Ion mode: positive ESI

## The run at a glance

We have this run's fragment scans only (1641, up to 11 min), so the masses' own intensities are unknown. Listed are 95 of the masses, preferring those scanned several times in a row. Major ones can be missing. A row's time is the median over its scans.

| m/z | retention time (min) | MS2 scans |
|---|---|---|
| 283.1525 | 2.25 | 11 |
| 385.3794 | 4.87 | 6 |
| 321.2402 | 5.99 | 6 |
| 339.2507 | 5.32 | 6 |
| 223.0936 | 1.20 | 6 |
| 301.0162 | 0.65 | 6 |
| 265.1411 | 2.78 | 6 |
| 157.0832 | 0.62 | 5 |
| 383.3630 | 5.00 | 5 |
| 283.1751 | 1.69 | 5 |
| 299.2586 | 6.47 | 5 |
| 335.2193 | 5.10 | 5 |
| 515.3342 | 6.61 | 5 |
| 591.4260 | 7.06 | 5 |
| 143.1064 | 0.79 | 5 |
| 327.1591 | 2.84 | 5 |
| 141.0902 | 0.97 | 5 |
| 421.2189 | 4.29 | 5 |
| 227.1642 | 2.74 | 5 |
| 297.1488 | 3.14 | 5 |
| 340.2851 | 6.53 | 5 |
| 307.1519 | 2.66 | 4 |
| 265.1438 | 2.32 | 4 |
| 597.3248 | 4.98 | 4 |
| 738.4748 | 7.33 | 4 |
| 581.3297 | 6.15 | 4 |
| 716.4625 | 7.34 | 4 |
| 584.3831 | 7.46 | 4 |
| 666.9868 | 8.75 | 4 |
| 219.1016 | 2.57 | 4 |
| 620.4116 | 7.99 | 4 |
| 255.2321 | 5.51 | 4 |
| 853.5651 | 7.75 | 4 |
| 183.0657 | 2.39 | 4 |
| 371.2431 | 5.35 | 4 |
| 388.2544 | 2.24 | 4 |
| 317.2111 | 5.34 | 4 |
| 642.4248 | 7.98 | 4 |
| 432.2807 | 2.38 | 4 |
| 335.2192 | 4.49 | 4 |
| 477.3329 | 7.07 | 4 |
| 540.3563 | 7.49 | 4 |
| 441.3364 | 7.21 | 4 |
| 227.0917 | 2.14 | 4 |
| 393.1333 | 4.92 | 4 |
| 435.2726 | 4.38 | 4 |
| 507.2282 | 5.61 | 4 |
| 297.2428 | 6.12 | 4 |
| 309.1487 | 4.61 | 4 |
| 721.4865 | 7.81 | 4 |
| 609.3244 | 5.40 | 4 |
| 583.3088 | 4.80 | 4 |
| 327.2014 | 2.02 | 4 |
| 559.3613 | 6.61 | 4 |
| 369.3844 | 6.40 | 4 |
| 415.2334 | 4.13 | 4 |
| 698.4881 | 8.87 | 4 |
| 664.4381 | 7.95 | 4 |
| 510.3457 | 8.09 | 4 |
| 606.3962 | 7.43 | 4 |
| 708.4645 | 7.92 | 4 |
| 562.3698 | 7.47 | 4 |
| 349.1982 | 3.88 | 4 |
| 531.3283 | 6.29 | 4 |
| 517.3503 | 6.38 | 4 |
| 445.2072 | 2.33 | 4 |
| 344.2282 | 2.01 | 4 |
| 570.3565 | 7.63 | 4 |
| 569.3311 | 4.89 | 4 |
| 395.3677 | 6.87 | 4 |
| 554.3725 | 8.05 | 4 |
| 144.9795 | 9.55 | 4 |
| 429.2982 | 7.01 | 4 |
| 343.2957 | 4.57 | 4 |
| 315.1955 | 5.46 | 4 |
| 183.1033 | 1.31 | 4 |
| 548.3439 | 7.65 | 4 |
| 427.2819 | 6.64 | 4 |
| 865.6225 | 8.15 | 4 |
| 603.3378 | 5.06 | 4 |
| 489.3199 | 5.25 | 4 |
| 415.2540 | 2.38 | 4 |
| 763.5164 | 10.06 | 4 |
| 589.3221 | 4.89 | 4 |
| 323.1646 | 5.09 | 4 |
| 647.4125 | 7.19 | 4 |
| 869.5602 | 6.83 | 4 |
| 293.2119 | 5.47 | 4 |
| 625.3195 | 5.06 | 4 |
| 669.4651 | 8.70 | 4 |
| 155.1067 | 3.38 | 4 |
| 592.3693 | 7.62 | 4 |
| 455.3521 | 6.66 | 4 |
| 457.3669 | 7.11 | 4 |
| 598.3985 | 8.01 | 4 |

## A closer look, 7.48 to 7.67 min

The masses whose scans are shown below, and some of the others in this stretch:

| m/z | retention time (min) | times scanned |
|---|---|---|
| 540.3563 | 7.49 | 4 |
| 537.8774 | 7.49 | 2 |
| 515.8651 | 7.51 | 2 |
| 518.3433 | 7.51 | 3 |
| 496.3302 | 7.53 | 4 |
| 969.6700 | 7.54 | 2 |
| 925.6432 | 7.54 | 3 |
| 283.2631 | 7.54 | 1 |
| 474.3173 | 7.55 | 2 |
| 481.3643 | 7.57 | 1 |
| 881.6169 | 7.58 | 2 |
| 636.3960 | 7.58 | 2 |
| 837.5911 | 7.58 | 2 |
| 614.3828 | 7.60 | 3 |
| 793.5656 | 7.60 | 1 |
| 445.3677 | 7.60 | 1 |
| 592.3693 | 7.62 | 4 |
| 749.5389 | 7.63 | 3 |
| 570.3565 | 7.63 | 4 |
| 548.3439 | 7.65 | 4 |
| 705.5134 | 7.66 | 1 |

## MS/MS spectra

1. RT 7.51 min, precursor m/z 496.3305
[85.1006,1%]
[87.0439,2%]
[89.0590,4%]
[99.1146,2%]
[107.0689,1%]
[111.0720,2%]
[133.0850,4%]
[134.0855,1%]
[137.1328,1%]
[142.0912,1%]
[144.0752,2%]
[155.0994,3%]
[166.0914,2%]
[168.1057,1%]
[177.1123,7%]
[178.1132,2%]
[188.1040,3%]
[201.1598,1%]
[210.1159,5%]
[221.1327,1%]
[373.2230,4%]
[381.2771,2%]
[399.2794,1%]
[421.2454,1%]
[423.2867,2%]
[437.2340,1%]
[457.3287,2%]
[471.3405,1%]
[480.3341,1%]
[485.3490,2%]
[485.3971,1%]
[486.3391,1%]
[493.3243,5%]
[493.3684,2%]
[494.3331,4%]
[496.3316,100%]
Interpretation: By mass alone: 137.1328 C10H17+, 89.0590 C4H9O2+, 87.0439 C4H7O2+, 85.1006 C6H13+. Commonly read as 89.0590 (polyethylene glycol unit), though other structures fit.

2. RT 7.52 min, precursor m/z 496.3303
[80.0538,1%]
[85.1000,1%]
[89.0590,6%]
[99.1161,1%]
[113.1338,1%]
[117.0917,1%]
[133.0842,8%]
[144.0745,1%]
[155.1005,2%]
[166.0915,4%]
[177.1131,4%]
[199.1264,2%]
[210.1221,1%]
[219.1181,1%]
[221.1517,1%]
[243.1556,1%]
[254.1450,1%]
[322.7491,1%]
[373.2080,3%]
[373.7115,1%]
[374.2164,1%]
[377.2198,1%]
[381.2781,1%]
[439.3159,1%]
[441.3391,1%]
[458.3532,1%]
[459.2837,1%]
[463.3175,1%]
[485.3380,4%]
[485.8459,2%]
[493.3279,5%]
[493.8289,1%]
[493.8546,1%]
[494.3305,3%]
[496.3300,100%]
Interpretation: By mass alone: 99.1161 C7H15+, 89.0590 C4H9O2+. Commonly read as 89.0590 (polyethylene glycol unit), though other structures fit.

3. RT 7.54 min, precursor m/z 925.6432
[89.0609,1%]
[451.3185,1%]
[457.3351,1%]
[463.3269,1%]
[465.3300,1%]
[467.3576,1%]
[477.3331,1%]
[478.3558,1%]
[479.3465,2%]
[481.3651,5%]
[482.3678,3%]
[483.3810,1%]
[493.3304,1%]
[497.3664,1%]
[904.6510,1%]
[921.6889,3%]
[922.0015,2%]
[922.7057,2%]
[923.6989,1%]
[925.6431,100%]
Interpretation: Ion C46H94NaO16+, likely [M+Na]+ of C46H94O16; structure open. Another ion of the same compound would help confirm this. Estimated probability 0.77.

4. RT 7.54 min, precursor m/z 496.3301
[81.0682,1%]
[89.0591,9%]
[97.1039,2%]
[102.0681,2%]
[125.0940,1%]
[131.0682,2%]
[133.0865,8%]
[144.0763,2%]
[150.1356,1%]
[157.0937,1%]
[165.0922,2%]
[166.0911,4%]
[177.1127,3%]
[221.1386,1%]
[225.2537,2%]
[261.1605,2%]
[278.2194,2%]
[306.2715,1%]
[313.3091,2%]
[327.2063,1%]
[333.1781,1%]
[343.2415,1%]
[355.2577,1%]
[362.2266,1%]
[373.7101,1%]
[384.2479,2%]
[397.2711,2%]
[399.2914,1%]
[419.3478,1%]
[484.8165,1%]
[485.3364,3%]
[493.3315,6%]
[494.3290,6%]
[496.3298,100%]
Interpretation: By mass alone: 144.0763 C5H10N3O2+, 89.0591 C4H9O2+. Commonly read as 89.0591 (polyethylene glycol unit), though other structures fit.

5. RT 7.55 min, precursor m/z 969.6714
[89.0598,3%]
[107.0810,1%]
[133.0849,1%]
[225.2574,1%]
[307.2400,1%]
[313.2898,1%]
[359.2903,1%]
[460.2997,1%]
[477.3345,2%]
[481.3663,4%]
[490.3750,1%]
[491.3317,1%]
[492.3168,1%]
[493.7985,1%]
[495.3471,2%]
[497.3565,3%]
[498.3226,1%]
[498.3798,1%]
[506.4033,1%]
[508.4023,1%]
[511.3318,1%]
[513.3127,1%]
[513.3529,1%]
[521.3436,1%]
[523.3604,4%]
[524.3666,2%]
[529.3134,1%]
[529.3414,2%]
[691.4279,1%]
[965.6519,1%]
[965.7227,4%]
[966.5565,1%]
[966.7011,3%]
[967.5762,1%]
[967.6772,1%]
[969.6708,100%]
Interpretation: By mass alone: 107.0810 C3H11N2O2+, 89.0598 C4H9O2+. Commonly read as 89.0598 (polyethylene glycol unit), though other structures fit.

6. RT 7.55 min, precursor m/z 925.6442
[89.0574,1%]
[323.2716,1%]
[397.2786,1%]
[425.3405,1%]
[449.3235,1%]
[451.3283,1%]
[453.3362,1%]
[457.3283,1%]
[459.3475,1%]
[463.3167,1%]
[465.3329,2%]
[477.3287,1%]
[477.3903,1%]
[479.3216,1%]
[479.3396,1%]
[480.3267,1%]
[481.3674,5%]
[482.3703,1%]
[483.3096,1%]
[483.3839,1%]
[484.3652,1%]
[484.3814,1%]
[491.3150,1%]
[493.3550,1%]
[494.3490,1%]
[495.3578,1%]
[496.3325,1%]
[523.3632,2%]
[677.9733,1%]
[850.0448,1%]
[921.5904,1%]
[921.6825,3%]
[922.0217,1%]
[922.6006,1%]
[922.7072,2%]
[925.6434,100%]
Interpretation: Ion C46H94NaO16+, likely [M+Na]+ of C46H94O16; structure open. Another ion of the same compound would help confirm this. Estimated probability 0.77.

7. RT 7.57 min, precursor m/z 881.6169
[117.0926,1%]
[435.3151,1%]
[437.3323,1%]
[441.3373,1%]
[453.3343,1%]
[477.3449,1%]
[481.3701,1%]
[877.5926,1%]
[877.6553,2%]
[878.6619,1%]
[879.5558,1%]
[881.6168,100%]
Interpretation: Ion formula probably C44H90NaO15+. Another ion of the same compound would help confirm this.

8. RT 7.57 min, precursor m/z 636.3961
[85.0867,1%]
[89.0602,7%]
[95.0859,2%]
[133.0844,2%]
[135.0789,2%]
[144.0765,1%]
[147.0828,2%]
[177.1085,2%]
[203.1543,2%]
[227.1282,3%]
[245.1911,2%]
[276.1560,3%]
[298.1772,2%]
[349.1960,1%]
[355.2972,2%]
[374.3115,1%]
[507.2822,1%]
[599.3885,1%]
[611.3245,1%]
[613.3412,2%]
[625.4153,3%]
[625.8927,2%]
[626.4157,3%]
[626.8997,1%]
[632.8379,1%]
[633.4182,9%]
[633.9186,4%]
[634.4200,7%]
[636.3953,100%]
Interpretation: By mass alone: 144.0765 C5H10N3O2+, 95.0859 C7H11+, 89.0602 C4H9O2+. Commonly read as 89.0602 (polyethylene glycol unit), though other structures fit.

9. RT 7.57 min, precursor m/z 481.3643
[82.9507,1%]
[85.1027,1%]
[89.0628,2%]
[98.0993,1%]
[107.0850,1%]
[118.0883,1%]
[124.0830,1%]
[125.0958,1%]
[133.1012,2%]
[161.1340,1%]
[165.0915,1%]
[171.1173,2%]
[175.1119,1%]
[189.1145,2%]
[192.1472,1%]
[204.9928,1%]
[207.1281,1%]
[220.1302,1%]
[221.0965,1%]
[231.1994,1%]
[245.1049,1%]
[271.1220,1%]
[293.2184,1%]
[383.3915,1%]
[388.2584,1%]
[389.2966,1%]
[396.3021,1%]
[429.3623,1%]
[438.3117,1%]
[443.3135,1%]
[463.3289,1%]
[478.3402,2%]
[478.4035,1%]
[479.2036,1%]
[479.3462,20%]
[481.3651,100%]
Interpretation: Tentative formulas, best first: C27H49N2O5+, score 0.09. By mass alone: 171.1173 C13H15+, 165.0915 C10H13O2+, 133.1012 C10H13+, 125.0958 C8H13O+, 107.0850 C8H11+.

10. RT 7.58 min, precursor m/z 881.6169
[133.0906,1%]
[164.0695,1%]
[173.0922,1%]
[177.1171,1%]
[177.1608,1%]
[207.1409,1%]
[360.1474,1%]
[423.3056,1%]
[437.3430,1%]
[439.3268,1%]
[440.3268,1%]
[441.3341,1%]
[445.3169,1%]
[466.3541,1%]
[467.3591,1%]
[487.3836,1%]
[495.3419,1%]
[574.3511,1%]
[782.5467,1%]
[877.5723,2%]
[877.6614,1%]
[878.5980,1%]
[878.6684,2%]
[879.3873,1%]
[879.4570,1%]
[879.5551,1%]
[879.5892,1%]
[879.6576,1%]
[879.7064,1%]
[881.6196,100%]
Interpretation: Ion formula C44H90NaO15+; adduct and structure open. Another ion of the same compound would help confirm this.

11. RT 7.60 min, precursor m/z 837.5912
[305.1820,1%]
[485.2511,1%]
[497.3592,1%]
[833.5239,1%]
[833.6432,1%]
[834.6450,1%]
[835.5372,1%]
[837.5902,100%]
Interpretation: Ion formula probably C42H86NaO14+. Another ion of the same compound would help confirm this.

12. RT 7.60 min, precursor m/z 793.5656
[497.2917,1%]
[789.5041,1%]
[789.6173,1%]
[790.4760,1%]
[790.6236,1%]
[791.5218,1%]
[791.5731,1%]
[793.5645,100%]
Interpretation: Ion formula probably C40H82NaO13+. Another ion of the same compound would help confirm this.

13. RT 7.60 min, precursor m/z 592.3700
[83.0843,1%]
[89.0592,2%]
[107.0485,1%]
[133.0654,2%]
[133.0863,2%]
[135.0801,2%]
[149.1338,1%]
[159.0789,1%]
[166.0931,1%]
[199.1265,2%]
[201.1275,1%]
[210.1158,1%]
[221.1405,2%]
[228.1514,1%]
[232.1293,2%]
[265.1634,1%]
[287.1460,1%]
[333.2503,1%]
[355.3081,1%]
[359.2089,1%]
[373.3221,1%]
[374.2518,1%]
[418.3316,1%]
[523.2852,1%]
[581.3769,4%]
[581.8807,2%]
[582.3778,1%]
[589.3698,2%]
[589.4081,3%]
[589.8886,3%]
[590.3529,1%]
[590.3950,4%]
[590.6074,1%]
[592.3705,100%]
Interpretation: By mass alone: 135.0801 C9H11O+, 133.0863 C6H13O3+, 89.0592 C4H9O2+. Commonly read as 133.0863 (polyethylene glycol unit), 89.0592 (polyethylene glycol unit), though other structures fit.

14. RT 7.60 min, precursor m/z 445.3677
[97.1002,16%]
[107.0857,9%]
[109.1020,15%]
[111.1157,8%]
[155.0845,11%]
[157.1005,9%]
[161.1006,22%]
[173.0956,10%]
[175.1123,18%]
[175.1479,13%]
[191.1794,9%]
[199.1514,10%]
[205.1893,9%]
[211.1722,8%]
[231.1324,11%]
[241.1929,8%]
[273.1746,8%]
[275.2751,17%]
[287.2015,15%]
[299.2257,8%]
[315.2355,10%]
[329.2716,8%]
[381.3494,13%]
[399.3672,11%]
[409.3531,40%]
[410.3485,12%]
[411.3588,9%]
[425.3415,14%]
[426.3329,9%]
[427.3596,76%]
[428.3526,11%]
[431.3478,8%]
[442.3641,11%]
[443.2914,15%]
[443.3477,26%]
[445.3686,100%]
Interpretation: Ion formula probably C29H49O3+.

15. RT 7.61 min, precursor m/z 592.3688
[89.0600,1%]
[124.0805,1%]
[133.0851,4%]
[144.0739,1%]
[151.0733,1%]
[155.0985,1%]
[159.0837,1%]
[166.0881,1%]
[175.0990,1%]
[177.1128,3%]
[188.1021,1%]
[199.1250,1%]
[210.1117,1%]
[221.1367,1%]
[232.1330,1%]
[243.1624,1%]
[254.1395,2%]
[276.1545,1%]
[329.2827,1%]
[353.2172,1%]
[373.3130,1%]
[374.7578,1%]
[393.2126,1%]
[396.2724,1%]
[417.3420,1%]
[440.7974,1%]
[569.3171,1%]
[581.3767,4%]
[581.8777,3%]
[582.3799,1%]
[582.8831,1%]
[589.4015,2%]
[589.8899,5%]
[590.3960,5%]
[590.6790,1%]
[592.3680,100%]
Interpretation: Ion formula probably C29H54NO11+. The call may need more than this one scan.

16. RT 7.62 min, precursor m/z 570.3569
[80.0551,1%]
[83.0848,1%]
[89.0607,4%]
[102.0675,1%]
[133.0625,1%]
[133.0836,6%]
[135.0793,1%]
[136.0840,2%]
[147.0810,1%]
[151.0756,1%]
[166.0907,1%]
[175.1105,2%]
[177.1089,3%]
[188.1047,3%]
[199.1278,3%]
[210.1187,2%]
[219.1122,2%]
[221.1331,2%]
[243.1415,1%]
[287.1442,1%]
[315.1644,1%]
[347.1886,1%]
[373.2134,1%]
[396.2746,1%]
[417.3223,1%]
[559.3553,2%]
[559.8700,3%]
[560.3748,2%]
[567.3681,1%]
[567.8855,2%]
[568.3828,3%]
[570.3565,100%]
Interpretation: By mass alone: 151.0756 C9H11O2+, 83.0848 C6H11+.

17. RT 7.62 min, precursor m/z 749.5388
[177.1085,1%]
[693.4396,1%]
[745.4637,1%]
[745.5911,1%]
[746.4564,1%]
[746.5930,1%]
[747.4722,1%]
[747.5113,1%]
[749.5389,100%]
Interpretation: Ion formula probably C38H78NaO12+. Another ion of the same compound would help confirm this.

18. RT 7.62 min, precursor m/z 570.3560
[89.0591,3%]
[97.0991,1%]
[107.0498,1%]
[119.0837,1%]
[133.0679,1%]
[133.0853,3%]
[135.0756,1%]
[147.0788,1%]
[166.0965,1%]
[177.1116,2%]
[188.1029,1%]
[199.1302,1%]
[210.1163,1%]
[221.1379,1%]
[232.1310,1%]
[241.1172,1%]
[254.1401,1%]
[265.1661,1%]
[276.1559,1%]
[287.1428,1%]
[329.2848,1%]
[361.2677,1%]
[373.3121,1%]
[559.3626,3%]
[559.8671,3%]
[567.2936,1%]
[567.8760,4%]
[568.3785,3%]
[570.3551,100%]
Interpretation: By mass alone: 166.0965 C8H12N3O+, 89.0591 C4H9O2+. Commonly read as 89.0591 (polyethylene glycol unit), though other structures fit.

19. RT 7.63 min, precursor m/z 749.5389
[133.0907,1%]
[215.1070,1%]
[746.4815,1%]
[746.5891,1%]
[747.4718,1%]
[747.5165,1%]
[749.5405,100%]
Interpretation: Ion formula probably C38H78NaO12+. Another ion of the same compound would help confirm this.

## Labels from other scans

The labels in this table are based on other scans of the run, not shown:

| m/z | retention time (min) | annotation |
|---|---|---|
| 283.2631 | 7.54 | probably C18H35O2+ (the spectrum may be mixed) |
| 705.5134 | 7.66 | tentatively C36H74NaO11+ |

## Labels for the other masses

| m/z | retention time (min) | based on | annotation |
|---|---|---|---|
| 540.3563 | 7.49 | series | likely a PEG-type polymer or detergent, one of a series with steps of C2H4O |
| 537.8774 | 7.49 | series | likely a PEG-type polymer or detergent, one of a series with steps of C2H4O |
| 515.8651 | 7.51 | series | likely a PEG-type polymer or detergent, one of a series with steps of C2H4O |
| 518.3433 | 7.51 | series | likely a PEG-type polymer or detergent, one of a series with steps of C2H4O |
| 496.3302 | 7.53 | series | likely a PEG-type polymer or detergent, one of a series with steps of C2H4O |
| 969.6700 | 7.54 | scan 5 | not assigned |
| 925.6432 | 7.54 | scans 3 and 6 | probably C46H94O16 [M+Na]+ |
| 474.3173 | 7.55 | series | likely a PEG-type polymer or detergent, one of a series with steps of C2H4O |
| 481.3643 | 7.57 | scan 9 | not assigned |
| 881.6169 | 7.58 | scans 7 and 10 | tentatively C44H90NaO15+ |
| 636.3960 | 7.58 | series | likely a PEG-type polymer or detergent, one of a series with steps of C2H4O |
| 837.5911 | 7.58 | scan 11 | tentatively C42H86NaO14+ |
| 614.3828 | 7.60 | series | likely a PEG-type polymer or detergent, one of a series with steps of C2H4O |
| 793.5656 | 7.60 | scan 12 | tentatively C40H82NaO13+ |
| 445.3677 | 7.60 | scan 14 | tentatively C29H49O3+ |
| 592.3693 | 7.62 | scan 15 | tentatively C29H54NO11+, in a PEG-type series, so probably a contaminant |
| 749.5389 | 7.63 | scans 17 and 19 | tentatively C38H78NaO12+ |
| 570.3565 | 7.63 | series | likely a PEG-type polymer or detergent, one of a series with steps of C2H4O |
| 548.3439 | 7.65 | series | likely a PEG-type polymer or detergent, one of a series with steps of C2H4O |